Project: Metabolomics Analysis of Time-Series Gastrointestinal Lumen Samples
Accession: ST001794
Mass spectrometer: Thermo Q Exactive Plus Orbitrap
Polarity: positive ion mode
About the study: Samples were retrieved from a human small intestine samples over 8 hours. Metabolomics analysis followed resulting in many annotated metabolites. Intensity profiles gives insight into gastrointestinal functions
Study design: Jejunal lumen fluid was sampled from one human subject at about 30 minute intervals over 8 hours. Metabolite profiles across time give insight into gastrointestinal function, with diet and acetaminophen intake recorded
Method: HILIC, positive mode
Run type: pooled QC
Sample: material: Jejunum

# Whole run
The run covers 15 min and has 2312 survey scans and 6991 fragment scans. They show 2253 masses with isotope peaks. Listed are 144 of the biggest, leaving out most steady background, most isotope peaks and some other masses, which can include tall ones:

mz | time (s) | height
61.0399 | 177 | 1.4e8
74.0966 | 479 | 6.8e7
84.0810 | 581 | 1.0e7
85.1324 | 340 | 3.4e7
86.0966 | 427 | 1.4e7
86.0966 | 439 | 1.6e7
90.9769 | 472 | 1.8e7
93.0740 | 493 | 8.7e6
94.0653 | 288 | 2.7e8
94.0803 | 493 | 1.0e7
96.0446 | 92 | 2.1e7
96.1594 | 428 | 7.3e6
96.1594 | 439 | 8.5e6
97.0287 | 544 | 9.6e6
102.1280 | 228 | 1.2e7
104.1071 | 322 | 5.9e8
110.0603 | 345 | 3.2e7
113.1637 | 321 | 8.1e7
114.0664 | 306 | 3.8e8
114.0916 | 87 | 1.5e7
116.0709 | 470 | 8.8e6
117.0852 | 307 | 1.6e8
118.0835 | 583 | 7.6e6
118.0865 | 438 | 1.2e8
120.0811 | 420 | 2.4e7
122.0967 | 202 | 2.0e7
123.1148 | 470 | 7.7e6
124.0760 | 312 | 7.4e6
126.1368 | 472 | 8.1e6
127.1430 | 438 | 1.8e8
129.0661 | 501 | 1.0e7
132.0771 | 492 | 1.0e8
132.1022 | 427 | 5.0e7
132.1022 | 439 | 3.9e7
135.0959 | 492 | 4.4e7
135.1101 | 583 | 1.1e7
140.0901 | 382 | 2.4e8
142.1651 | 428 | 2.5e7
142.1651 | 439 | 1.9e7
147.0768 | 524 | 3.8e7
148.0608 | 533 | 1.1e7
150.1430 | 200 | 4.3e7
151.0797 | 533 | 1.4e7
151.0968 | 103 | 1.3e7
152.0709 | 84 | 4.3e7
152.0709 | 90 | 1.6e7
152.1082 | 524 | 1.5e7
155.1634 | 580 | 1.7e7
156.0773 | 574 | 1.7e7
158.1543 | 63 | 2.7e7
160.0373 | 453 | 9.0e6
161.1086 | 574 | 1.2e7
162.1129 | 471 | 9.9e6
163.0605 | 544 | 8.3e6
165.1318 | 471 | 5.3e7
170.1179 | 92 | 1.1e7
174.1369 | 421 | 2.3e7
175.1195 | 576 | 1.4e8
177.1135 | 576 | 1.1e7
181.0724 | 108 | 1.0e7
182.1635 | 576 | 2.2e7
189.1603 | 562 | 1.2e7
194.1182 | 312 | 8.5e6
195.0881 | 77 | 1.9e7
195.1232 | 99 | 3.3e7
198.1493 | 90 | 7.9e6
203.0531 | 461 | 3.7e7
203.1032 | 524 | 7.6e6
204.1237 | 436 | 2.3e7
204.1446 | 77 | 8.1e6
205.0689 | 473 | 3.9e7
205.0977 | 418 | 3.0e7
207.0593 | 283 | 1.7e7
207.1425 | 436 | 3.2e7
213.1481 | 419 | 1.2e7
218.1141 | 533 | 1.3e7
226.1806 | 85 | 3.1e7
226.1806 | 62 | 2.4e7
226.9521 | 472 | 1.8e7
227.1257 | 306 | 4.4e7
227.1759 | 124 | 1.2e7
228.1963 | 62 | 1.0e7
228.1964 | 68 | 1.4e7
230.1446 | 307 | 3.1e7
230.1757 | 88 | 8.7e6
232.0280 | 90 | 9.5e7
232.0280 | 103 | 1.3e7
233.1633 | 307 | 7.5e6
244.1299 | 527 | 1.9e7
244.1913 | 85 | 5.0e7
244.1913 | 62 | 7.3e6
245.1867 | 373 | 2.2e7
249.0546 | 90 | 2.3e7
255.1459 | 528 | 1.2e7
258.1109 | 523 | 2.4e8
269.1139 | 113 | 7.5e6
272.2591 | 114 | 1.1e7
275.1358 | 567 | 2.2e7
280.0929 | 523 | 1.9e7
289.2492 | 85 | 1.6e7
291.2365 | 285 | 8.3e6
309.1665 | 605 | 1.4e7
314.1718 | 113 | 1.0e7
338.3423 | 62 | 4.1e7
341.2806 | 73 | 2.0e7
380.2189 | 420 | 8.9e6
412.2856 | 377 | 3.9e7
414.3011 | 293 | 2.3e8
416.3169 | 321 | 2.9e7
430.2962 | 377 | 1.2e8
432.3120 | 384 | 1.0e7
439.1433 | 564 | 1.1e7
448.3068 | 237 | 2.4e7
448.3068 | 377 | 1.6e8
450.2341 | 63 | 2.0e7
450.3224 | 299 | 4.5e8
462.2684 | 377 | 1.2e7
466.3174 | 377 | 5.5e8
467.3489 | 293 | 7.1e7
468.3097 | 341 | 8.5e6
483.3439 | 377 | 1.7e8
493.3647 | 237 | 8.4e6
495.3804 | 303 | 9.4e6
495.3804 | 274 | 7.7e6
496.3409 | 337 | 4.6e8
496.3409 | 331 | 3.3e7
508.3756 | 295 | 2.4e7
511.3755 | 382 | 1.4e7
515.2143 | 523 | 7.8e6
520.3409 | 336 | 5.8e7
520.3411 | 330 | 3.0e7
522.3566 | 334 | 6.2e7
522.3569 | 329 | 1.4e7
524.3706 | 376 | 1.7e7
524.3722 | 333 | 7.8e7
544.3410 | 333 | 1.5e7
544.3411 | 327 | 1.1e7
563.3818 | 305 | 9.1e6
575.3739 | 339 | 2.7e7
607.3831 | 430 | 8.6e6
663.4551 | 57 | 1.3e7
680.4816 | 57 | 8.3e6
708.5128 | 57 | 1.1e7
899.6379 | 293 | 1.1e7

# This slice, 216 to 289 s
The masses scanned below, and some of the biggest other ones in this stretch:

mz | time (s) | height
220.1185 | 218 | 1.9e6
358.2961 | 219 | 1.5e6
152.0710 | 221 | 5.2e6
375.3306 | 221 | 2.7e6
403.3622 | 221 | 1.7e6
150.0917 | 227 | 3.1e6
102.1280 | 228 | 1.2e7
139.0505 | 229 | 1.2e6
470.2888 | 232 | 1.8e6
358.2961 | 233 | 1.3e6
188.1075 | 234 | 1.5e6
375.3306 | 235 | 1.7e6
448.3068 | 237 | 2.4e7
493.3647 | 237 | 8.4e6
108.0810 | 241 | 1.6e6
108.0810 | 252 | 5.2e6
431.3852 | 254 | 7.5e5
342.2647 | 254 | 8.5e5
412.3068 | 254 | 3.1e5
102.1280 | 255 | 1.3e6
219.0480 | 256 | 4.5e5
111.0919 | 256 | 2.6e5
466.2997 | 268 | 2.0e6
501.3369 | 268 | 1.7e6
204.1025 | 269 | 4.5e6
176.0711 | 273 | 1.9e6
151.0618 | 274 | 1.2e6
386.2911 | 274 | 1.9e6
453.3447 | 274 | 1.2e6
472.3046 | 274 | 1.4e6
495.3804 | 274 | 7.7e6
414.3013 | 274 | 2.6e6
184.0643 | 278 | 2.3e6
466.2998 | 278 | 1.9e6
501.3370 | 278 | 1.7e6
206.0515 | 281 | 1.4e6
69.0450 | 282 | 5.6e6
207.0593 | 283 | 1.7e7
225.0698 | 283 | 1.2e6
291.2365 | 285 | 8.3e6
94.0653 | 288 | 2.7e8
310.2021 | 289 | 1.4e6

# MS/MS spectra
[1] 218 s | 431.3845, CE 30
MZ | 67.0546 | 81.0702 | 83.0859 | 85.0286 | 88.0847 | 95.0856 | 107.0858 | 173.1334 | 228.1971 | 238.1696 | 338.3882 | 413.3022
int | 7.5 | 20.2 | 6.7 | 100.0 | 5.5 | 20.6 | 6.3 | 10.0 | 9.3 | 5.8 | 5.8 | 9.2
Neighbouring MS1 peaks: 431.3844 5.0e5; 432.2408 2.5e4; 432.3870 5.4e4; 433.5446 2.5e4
Ranked ion formulas (unconfirmed): C24H51N2O4+, score 0.37. By mass alone: 107.0858 C8H11+, 95.0856 C7H11+, 85.0286 C4H5O2+, 83.0859 C6H11+, 81.0702 C6H9+, 67.0546 C5H7+.

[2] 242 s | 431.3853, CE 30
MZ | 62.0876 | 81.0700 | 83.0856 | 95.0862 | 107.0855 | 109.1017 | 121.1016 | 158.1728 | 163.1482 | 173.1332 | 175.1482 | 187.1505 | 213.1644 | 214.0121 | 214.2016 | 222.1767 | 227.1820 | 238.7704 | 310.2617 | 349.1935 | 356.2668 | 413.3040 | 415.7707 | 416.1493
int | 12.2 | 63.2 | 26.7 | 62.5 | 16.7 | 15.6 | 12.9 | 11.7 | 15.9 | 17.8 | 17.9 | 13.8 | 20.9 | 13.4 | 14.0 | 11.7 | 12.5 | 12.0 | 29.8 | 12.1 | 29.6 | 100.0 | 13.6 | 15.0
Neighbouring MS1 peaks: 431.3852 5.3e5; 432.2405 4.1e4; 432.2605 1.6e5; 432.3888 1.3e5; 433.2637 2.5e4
By mass alone: 173.1332 C13H17+, 163.1482 C12H19+, 121.1016 C9H13+, 109.1017 C8H13+, 107.0855 C8H11+, 95.0862 C7H11+, 83.0856 C6H11+, 81.0700 C6H9+.

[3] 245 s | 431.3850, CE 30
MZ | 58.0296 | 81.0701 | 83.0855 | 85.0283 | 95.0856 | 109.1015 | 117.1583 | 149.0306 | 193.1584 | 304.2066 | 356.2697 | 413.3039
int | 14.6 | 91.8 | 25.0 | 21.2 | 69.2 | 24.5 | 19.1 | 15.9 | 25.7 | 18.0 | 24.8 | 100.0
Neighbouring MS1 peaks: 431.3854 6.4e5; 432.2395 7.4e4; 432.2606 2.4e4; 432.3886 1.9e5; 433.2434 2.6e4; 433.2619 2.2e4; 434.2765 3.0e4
Best ion formula, uncertain: C24H51N2O4+. This scan alone may not settle the call.
Fragment ions: 193.1584 C13H21O+; 109.1015 C8H13+; 95.0856 C7H11+; 85.0283 C4H5O2+; 83.0855 C6H11+; 81.0701 C6H9+; 58.0296 C2H4NO+

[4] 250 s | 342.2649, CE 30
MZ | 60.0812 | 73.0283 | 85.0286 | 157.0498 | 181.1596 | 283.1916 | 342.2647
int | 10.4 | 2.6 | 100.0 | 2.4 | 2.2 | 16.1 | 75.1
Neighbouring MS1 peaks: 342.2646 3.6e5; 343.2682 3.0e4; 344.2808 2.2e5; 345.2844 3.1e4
Level 3: CAR 12:1 | C19H35NO4 | [M+H]+.
Fragment ions: 342.2647 C19H36NO4+ (precursor); 283.1916 C16H27O4+ (loss of C3H9N); 85.0286 C4H5O2+; 60.0812 C3H10N+

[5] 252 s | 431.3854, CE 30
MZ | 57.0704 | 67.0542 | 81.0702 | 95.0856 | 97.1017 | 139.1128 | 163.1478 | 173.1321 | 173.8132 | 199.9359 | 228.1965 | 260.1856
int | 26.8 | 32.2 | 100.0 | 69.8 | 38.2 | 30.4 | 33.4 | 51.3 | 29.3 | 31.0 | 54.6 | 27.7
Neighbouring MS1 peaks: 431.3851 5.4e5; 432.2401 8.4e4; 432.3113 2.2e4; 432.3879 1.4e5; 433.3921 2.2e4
Best ion formula, uncertain: C24H51N2O4+. This scan alone may not settle the call.
Fragment ions: 260.1856 C13H26NO4+; 228.1965 C13H26NO2+; 173.1321 C13H17+; 163.1478 C12H19+; 139.1128 C9H15O+; 97.1017 C7H13+; 95.0856 C7H11+; 81.0702 C6H9+; 67.0542 C5H7+; 57.0704 C4H9+

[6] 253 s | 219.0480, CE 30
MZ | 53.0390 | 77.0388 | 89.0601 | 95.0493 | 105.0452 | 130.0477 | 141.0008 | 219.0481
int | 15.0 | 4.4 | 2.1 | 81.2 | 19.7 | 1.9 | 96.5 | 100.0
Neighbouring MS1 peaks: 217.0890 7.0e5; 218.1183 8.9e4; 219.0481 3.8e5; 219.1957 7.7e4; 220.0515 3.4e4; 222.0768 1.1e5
Ion C12H11O2S+, likely [M+H]+ of C12H10O2S; structure open. Likely class: Benzene and substituted derivatives.
Fragment ions: 219.0481 C12H11O2S+ (precursor); 141.0008 C6H5O2S+ (loss of C6H6); 95.0493 C6H7O+; 77.0388 C6H5+; 53.0390 C4H5+
Possible structures for C12H10O2S [M+H]+ (probability): Diphenylsulfone, O=S(=O)(c1ccccc1)c1ccccc1 45%; not listed 55%

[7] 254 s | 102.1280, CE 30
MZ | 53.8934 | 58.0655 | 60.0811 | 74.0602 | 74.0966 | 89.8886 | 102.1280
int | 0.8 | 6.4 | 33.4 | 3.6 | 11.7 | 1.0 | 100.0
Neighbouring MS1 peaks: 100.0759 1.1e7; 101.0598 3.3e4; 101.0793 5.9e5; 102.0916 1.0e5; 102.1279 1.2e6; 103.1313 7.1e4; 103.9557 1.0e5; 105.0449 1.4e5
The ion is C6H16N+. Likely class: Organonitrogen compounds.
Fragment ions: 102.1280 C6H16N+ (precursor); 74.0966 C4H12N+ (loss of C2H4); 60.0811 C3H10N+ (loss of C3H6); 58.0655 C3H8N+ (loss of C3H8)

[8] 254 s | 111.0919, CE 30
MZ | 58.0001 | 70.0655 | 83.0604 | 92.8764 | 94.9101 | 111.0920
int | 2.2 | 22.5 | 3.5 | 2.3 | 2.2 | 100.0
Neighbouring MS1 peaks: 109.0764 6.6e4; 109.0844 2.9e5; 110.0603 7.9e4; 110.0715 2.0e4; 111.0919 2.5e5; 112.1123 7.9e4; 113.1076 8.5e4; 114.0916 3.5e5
The ion is C6H11N2+.
Fragment ions: 111.0920 C6H11N2+ (precursor); 83.0604 C4H7N2+ (loss of C2H4); 70.0655 C4H8N+ (loss of C2H3N)

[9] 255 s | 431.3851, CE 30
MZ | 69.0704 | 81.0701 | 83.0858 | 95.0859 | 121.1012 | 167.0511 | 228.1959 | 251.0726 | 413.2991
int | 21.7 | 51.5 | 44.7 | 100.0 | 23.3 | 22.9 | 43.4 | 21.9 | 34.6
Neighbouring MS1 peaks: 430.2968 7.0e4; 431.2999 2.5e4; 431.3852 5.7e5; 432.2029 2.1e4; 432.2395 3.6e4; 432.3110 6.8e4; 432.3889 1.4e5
Best ion formula, uncertain: C24H51N2O4+. This scan alone may not settle the call.
Fragment ions: 228.1959 C13H26NO2+; 121.1012 C9H13+; 95.0859 C7H11+; 83.0858 C6H11+; 81.0701 C6H9+; 69.0704 C5H9+

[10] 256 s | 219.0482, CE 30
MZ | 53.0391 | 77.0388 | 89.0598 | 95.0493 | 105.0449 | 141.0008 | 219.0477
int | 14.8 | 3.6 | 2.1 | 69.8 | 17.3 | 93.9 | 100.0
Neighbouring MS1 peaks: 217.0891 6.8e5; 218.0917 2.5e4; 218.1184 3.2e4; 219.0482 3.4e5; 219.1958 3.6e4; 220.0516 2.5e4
Ion C12H11O2S+, likely [M+H]+ of C12H10O2S; structure open. Likely class: Benzene and substituted derivatives.
Fragment ions: 219.0477 C12H11O2S+ (precursor); 141.0008 C6H5O2S+ (loss of C6H6); 95.0493 C6H7O+; 53.0391 C4H5+
Possible structures for C12H10O2S [M+H]+ (probability): Diphenylsulfone, O=S(=O)(c1ccccc1)c1ccccc1 45%; not listed 55%

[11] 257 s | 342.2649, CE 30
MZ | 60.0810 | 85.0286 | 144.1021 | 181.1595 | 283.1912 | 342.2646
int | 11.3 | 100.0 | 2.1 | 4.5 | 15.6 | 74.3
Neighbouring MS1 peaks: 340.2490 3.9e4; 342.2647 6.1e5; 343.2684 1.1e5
Lipid: CAR 12:1 (C19H35NO4, [M+H]+).
Fragment ions: 342.2646 C19H36NO4+ (precursor); 283.1912 C16H27O4+ (loss of C3H9N); 181.1595 C12H21O+; 85.0286 C4H5O2+; 60.0810 C3H10N+

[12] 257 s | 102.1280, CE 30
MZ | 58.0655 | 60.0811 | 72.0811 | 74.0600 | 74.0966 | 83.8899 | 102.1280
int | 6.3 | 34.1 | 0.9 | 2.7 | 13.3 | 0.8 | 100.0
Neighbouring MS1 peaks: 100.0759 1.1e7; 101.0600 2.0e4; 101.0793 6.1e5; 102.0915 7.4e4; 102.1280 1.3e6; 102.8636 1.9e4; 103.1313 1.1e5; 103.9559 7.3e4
The ion is C6H16N+. Likely class: Organonitrogen compounds.
Fragment ions: 102.1280 C6H16N+ (precursor); 74.0966 C4H12N+ (loss of C2H4); 60.0811 C3H10N+ (loss of C3H6); 58.0655 C3H8N+ (loss of C3H8)

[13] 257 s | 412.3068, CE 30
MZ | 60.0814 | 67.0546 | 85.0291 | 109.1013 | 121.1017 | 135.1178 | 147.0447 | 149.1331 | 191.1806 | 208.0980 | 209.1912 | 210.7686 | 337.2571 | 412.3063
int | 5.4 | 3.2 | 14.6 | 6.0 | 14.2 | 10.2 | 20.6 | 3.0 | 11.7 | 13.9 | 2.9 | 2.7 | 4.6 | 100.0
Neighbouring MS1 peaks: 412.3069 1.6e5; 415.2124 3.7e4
Level 3: CAR 16:2;O | C23H41NO5 | [M+H]+.
Fragment ions: 412.3063 C23H42NO5+ (precursor); 209.1912 C14H25O+; 208.0980 C11H14NO3+; 191.1806 C14H23+; 149.1331 C11H17+; 147.0447 C9H7O2+; 135.1178 C10H15+; 121.1017 C9H13+; 109.1013 C8H13+; 85.0291 C4H5O2+; 67.0546 C5H7+; 60.0814 C3H10N+

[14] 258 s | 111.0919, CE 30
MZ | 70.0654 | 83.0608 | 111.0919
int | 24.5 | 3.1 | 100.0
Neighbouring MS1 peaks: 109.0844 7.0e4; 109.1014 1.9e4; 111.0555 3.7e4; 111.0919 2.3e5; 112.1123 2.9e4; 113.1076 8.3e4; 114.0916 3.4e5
The ion is C6H11N2+.
Fragment ions: 111.0919 C6H11N2+ (precursor); 83.0608 C4H7N2+ (loss of C2H4); 70.0654 C4H8N+ (loss of C2H3N)

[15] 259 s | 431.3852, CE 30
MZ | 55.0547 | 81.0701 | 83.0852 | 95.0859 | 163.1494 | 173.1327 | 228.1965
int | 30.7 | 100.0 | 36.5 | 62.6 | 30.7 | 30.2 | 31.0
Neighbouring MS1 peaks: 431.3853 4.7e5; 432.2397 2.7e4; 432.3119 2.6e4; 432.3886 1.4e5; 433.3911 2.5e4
Best ion formula, uncertain: C24H51N2O4+. This scan alone may not settle the call.
Fragment ions: 228.1965 C13H26NO2+; 173.1327 C13H17+; 163.1494 C12H19+; 95.0859 C7H11+; 83.0852 C6H11+; 81.0701 C6H9+; 55.0547 C4H7+

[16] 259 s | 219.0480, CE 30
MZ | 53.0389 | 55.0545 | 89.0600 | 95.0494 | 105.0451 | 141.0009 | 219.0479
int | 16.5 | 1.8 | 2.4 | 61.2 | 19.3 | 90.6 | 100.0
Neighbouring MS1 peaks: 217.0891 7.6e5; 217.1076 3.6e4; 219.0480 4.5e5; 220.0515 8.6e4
The ion is C12H11O2S+. Likely class: Benzene and substituted derivatives.
Fragment ions: 219.0479 C12H11O2S+ (precursor); 141.0009 C6H5O2S+ (loss of C6H6); 95.0494 C6H7O+; 53.0389 C4H5+

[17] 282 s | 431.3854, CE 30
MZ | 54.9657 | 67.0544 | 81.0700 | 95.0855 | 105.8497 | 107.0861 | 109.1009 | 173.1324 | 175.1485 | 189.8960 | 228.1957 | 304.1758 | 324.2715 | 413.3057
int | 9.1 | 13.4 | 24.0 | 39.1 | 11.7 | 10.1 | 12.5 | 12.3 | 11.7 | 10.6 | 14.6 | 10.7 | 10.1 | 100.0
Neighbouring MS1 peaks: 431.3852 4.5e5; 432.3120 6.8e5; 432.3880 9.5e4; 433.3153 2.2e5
By mass alone: 173.1324 C13H17+, 107.0861 C8H11+, 95.0855 C7H11+, 81.0700 C6H9+, 67.0544 C5H7+.

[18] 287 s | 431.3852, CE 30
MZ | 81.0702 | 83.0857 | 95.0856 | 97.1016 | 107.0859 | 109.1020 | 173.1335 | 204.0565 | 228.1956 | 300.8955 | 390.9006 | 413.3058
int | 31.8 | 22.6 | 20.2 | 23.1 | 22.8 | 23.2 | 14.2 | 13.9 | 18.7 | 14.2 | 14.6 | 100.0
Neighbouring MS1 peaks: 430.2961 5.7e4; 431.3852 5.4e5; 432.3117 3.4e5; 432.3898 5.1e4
By mass alone: 107.0859 C8H11+, 97.1016 C7H13+, 95.0856 C7H11+, 83.0857 C6H11+, 81.0702 C6H9+.

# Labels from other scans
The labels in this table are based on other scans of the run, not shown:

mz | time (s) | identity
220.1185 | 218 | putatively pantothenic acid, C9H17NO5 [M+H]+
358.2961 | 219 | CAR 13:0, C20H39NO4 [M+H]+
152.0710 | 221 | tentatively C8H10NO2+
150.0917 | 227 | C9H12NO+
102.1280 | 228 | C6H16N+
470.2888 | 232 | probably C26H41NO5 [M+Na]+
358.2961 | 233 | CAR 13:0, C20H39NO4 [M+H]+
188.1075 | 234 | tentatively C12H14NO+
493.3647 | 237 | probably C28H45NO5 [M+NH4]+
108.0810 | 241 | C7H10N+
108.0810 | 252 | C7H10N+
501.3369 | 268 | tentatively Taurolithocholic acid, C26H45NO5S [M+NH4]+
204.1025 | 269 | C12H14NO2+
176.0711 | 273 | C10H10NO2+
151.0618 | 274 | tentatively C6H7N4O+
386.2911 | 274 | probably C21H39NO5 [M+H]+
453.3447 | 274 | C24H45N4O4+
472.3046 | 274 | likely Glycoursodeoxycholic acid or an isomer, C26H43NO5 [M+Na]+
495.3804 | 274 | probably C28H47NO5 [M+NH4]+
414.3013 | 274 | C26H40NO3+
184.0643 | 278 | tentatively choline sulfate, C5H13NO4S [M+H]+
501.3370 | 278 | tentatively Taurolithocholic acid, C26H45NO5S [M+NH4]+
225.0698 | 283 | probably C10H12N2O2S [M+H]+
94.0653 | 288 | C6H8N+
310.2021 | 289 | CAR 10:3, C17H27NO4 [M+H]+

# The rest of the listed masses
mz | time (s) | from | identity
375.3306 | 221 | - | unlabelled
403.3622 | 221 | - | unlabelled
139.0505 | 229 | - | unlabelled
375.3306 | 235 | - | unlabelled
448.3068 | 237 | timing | probably [M+H]+ of the molecule that gives 470.2888 (C26H41NO5)
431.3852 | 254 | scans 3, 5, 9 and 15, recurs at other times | tentatively C24H51N2O4+ (perhaps background, or a peak's tail)
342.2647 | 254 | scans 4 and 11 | CAR 12:1, C19H35NO4 [M+H]+
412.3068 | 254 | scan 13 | CAR 16:2;O, C23H41NO5 [M+H]+
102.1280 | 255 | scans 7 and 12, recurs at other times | C6H16N+ (perhaps background, or a peak's tail)
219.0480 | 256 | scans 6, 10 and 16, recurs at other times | probably C12H10O2S [M+H]+ (perhaps background, or a peak's tail)
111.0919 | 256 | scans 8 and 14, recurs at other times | C6H11N2+ (perhaps background, or a peak's tail)
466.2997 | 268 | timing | probably [M+H-H2O]+ of the molecule that gives 501.3369 (tentatively Taurolithocholic acid)
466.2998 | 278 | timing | probably [M+H-H2O]+ of the molecule that gives 501.3370 (tentatively Taurolithocholic acid)
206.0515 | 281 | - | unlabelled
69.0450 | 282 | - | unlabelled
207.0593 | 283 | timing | probably [M+H-H2O]+ of the molecule that gives 225.0698 (C10H12N2O2S)
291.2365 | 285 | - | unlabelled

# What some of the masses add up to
- At 232 s, 2 masses probably come from one molecule, C26H41NO5: 470.2888 [M+Na]+ and 448.3068 [M+H]+.
- At 268 s, 2 masses probably come from one molecule, tentatively Taurolithocholic acid (C26H45NO5S): 501.3369 [M+NH4]+ and 466.2997 [M+H-H2O]+.
- At 278 s, 2 masses probably come from one molecule, tentatively Taurolithocholic acid (C26H45NO5S): 501.3370 [M+NH4]+ and 466.2998 [M+H-H2O]+.
- At 283 s, 2 masses probably come from one molecule, C10H12N2O2S: 225.0698 [M+H]+ and 207.0593 [M+H-H2O]+.